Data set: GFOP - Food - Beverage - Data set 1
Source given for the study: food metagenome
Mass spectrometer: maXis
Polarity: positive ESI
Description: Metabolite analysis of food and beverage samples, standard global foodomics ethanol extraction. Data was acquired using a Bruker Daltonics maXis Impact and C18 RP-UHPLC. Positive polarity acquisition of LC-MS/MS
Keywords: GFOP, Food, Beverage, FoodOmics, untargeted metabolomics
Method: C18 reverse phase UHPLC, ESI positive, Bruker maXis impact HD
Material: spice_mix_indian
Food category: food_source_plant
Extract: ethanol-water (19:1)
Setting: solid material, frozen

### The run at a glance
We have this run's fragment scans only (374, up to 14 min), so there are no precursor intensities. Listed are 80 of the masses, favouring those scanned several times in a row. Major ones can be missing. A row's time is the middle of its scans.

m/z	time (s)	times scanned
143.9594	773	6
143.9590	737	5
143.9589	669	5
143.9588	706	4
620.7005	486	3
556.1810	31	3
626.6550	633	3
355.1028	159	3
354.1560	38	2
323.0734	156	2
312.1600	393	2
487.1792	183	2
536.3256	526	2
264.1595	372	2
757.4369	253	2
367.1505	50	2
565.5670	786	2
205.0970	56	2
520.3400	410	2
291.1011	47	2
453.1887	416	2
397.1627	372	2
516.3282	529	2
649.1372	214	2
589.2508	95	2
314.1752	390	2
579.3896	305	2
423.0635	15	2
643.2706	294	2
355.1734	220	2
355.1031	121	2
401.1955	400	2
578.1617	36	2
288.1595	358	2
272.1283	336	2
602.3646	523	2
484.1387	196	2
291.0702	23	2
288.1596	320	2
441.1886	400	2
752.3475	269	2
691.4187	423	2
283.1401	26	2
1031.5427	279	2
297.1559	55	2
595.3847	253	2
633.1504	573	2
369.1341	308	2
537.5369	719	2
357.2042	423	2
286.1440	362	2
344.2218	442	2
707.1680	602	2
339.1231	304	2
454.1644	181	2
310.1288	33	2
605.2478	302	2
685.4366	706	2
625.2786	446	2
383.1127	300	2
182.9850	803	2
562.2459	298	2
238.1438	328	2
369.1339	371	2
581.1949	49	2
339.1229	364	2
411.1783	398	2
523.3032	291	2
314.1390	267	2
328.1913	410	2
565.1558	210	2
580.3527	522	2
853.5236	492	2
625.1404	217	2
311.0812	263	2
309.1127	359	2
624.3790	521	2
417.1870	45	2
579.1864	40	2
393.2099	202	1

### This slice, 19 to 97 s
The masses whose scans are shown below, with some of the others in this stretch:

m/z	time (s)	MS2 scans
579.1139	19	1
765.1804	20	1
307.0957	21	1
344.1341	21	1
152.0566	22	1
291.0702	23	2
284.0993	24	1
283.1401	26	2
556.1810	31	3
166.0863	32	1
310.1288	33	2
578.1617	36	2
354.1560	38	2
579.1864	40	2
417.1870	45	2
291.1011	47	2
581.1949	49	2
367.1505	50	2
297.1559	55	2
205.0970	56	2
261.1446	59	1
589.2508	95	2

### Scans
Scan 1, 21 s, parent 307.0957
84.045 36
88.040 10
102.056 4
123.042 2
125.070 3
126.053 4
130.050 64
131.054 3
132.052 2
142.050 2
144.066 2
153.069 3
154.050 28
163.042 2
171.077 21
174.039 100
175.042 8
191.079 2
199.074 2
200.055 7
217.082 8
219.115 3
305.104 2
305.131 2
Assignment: Composition C11H19N2O6S+; not identified further. Estimated probability 0.99. Likely class: Carboxylic acids and derivatives.
Chance of each structure for C11H18N2O6S [M+H]+:
  Glutamyl-S-(C3H5)-Cysteine sulfoxide, CC=C[S+]([O-])CC(NC(=O)CCC(N)C(=O)O)C(=O)O, p=0.24
  not listed, p=0.76

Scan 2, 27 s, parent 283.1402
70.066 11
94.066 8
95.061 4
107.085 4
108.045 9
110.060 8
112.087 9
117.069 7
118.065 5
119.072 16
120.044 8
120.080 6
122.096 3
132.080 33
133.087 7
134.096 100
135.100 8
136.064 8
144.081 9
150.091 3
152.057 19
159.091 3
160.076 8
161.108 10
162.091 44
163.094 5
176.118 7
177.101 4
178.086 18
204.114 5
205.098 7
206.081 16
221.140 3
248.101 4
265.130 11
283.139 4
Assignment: C12H19N4O4+; most likely C12H18N4O4 as [M+H]+. No structure assigned. Estimated probability 0.93. Likely class: Carboxylic acids and derivatives.

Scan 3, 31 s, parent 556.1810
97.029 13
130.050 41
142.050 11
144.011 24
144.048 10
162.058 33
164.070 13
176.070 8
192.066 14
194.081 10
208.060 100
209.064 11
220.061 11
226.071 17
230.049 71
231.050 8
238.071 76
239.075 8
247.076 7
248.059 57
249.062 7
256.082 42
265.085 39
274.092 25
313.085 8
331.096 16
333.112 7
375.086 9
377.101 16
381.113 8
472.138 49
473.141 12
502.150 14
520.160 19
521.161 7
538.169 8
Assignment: C20H34N3O13S+; most likely C20H33N3O13S as [M+H]+. No structure assigned. Estimated probability 0.95. Likely class: Carboxylic acids and derivatives.

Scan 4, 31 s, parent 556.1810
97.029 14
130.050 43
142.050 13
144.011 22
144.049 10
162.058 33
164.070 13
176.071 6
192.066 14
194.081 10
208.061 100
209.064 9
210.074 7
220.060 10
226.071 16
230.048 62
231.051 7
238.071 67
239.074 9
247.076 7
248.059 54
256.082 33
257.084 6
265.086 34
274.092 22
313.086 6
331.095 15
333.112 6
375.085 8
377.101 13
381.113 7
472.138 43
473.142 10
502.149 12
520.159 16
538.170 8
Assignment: C20H34N3O13S+; most likely C20H33N3O13S as [M+H]+. No structure assigned. Estimated probability 0.95. Likely class: Carboxylic acids and derivatives.

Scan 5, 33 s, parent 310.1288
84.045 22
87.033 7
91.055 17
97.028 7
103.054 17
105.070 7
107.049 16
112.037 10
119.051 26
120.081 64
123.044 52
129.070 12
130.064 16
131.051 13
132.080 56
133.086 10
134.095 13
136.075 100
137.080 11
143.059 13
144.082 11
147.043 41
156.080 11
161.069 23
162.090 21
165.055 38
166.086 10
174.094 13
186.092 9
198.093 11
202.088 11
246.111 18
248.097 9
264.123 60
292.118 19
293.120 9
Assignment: Composition C15H20NO6+; not identified further. Estimated probability 0.99. Likely class: Carboxylic acids and derivatives.
Chance of each structure for C15H21NO7 [M+H-H2O]+:
  O=CC(NC(Cc1ccccc1)C(=O)O)C(O)C(O)C(O)CO, p=0.27
  not listed, p=0.73

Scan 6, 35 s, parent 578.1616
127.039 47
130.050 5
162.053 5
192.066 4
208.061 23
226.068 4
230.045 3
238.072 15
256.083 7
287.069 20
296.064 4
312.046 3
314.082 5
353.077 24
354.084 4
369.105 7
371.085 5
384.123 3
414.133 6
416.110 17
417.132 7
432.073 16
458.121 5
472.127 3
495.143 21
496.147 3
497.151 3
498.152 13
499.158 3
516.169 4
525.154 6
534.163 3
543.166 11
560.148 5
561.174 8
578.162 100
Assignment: Elutes with scan 3, and the two masses fit one molecule, C20H33N3O13S, as [M+H]+ there and [M+Na]+ here. So this ion is probably C20H33N3NaO13S+.

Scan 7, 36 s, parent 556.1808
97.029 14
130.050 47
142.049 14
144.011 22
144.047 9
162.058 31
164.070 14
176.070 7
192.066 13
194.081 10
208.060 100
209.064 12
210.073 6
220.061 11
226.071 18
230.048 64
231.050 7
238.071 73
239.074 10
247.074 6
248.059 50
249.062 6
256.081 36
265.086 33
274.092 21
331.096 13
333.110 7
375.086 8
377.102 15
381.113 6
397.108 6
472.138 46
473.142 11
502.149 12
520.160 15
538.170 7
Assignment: C20H34N3O13S+; most likely C20H33N3O13S as [M+H]+. No structure assigned. Estimated probability 0.95. Likely class: Carboxylic acids and derivatives.

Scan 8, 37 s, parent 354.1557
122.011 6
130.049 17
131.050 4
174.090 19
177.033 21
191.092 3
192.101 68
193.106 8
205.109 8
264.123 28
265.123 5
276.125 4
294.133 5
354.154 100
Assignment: Composition C17H24NO7+; not identified further. Estimated probability 0.99.

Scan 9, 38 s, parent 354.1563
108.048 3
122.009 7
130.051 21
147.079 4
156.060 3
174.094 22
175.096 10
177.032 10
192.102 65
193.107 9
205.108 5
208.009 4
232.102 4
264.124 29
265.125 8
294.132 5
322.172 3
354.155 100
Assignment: Composition C17H24NO7+; not identified further. Estimated probability 0.99.

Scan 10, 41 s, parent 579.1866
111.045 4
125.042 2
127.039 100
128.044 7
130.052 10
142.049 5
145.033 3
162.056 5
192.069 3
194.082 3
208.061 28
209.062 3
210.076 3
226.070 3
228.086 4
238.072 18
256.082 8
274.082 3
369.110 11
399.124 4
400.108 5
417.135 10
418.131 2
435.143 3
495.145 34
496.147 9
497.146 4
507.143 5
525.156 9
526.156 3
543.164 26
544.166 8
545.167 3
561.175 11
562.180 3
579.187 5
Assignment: Ion C25H24FN10O6+; neutral C25H23FN10O6, RDBE 19; structure open.

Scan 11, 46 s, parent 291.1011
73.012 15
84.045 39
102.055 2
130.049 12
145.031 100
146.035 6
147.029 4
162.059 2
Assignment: [M+H]+, C11H18N2O5S, C(=O)(O)C(CSCC=C)NC(=O)CCC(N)C(=O)O, Glutamyl-S-allylcysteine [level 2]. Compound class: Organic acids and derivatives > Carboxylic acids and derivatives.

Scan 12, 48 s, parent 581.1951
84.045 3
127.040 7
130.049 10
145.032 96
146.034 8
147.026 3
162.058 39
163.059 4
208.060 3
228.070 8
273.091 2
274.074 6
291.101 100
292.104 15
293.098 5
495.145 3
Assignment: Elutes with scan 11, and together they fit one molecule, C11H18N2O5S, as [M+H]+ there and [2M+H]+ here. That would make the ion C22H37N4O10S2+.

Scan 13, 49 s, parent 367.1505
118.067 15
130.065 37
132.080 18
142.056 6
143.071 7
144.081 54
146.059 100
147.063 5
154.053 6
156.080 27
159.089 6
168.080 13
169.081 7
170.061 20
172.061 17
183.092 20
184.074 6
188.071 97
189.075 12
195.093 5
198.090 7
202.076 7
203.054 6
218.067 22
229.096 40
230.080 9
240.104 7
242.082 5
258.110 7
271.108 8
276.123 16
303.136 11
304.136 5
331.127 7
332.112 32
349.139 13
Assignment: Level 3: C17H22N2O7 | [M+H]+ | 1-beta-D-Glucopyranosyl-L-tryptophan or isomer | NC(Cc1cn(C2OC(CO)C(O)C(O)C2O)c2ccccc12)C(=O)O. (Nucleosides, nucleotides, and analogues / Nucleoside and nucleotide analogues)

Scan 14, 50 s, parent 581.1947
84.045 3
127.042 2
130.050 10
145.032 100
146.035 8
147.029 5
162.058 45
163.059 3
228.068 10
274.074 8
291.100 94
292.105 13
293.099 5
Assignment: Comes out with scan 11, and together they fit one molecule, C11H18N2O5S, as [M+H]+ there and [2M+H]+ here. So this ion is probably C22H37N4O10S2+.

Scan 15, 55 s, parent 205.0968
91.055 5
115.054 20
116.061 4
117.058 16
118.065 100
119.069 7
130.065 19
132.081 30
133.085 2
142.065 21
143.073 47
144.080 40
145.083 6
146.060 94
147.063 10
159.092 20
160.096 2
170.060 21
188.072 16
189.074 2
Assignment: C11H12N2O2, seen as [M+H]+. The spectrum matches Tryptophan, NC(Cc1c[nH]c2ccccc12)C(=O)O (MSI level 2). (Organoheterocyclic compounds > Indoles and derivatives)

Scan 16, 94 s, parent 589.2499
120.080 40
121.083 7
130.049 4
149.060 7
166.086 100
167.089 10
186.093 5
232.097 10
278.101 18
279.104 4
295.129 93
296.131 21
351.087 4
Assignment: Composition C28H37N4O10+; not identified further. Estimated probability 1.00. Likely class: Carboxylic acids and derivatives.

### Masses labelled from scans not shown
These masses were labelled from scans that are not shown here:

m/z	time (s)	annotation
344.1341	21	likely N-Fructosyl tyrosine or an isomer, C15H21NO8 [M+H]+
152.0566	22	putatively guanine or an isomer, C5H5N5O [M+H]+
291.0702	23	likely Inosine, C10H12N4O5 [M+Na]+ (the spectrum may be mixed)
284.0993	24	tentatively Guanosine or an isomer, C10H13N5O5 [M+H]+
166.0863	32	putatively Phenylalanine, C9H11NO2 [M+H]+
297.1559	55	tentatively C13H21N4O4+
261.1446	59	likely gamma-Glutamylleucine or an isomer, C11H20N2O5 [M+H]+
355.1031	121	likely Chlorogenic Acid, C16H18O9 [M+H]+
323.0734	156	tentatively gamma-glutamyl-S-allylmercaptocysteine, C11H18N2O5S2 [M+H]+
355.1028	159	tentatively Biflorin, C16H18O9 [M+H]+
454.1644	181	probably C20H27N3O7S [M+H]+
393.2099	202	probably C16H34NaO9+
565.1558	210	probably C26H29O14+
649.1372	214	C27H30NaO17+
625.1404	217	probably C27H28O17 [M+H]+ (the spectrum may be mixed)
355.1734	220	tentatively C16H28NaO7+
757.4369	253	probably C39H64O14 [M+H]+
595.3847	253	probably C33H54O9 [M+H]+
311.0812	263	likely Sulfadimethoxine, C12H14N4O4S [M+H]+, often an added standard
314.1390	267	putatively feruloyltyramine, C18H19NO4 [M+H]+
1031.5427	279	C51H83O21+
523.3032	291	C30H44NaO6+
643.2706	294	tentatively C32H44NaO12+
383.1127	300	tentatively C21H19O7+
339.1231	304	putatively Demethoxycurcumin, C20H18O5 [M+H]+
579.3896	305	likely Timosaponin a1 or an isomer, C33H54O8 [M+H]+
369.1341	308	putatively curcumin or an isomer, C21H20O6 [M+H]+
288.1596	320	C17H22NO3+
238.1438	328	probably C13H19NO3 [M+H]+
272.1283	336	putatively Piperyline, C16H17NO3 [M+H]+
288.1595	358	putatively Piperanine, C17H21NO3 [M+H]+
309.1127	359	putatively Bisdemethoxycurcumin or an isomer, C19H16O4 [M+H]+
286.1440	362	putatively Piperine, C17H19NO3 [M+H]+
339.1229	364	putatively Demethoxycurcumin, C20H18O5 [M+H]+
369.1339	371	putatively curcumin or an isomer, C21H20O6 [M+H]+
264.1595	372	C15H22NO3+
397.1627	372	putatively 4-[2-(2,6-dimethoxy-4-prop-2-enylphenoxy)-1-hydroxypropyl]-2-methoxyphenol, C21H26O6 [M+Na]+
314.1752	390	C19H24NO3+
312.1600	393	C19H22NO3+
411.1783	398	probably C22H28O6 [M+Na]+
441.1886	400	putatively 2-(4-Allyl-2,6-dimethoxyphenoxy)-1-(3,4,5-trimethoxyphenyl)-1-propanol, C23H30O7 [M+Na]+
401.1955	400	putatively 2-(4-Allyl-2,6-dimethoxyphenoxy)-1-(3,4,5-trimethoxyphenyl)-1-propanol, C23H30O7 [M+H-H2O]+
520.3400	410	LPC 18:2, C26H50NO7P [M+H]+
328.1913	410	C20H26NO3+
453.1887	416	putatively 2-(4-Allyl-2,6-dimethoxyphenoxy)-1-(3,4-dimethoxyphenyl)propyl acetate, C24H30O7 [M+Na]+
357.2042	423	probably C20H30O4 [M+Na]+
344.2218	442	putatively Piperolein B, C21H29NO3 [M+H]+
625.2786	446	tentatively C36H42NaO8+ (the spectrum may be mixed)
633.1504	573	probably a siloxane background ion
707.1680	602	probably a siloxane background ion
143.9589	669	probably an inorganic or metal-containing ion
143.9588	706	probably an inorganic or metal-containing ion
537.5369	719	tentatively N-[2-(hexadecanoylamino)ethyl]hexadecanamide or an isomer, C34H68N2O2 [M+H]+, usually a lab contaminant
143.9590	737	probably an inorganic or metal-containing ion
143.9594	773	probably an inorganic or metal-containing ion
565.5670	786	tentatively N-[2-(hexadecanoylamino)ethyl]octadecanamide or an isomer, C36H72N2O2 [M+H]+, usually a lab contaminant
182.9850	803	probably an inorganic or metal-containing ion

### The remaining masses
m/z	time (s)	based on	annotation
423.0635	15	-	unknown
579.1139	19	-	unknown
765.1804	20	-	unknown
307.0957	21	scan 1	C11H19N2O6S+
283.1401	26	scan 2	probably C12H18N4O4 [M+H]+
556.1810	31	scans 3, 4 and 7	probably C20H33N3O13S [M+H]+
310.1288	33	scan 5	C15H20NO6+
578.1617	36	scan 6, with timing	probably [M+Na]+ of the molecule that gives 556.1810 (C20H33N3O13S)
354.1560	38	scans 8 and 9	C17H24NO7+
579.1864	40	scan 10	C25H24FN10O6+
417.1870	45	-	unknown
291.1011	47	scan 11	putatively Glutamyl-S-allylcysteine, C11H18N2O5S [M+H]+
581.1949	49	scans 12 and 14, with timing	probably [2M+H]+ of the molecule that gives 291.1011 (putatively Glutamyl-S-allylcysteine)
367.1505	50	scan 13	tentatively 1-beta-D-Glucopyranosyl-L-tryptophan or an isomer, C17H22N2O7 [M+H]+
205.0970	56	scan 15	putatively Tryptophan, C11H12N2O2 [M+H]+
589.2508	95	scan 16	C28H37N4O10+
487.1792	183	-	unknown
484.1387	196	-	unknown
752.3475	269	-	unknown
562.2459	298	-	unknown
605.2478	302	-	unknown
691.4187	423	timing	probably [2M+Na]+ of the molecule that gives 357.2042 (C20H30O4)
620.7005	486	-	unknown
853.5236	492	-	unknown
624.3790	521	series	likely an ethoxylated polymer, in a series 44.026 Da apart in neutral mass
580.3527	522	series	likely an ethoxylated polymer, in a series 44.026 Da apart in neutral mass
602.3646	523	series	likely an ethoxylated polymer, in a series 44.026 Da apart in neutral mass
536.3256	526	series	likely an ethoxylated polymer, in a series 44.026 Da apart in neutral mass
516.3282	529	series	likely an ethoxylated polymer, in a series 44.026 Da apart in neutral mass
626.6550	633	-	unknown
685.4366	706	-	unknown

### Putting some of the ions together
- At 31 s, 2 masses probably come from one molecule, C20H33N3O13S: 556.1810 [M+H]+ and 578.1617 [M+Na]+.
- At 47 s, 2 masses probably come from one molecule, putatively Glutamyl-S-allylcysteine (C11H18N2O5S): 291.1011 [M+H]+ and 581.1949 [2M+H]+.
- At 423 s, 2 masses probably come from one molecule, C20H30O4: 357.2042 [M+Na]+ and 691.4187 [2M+Na]+.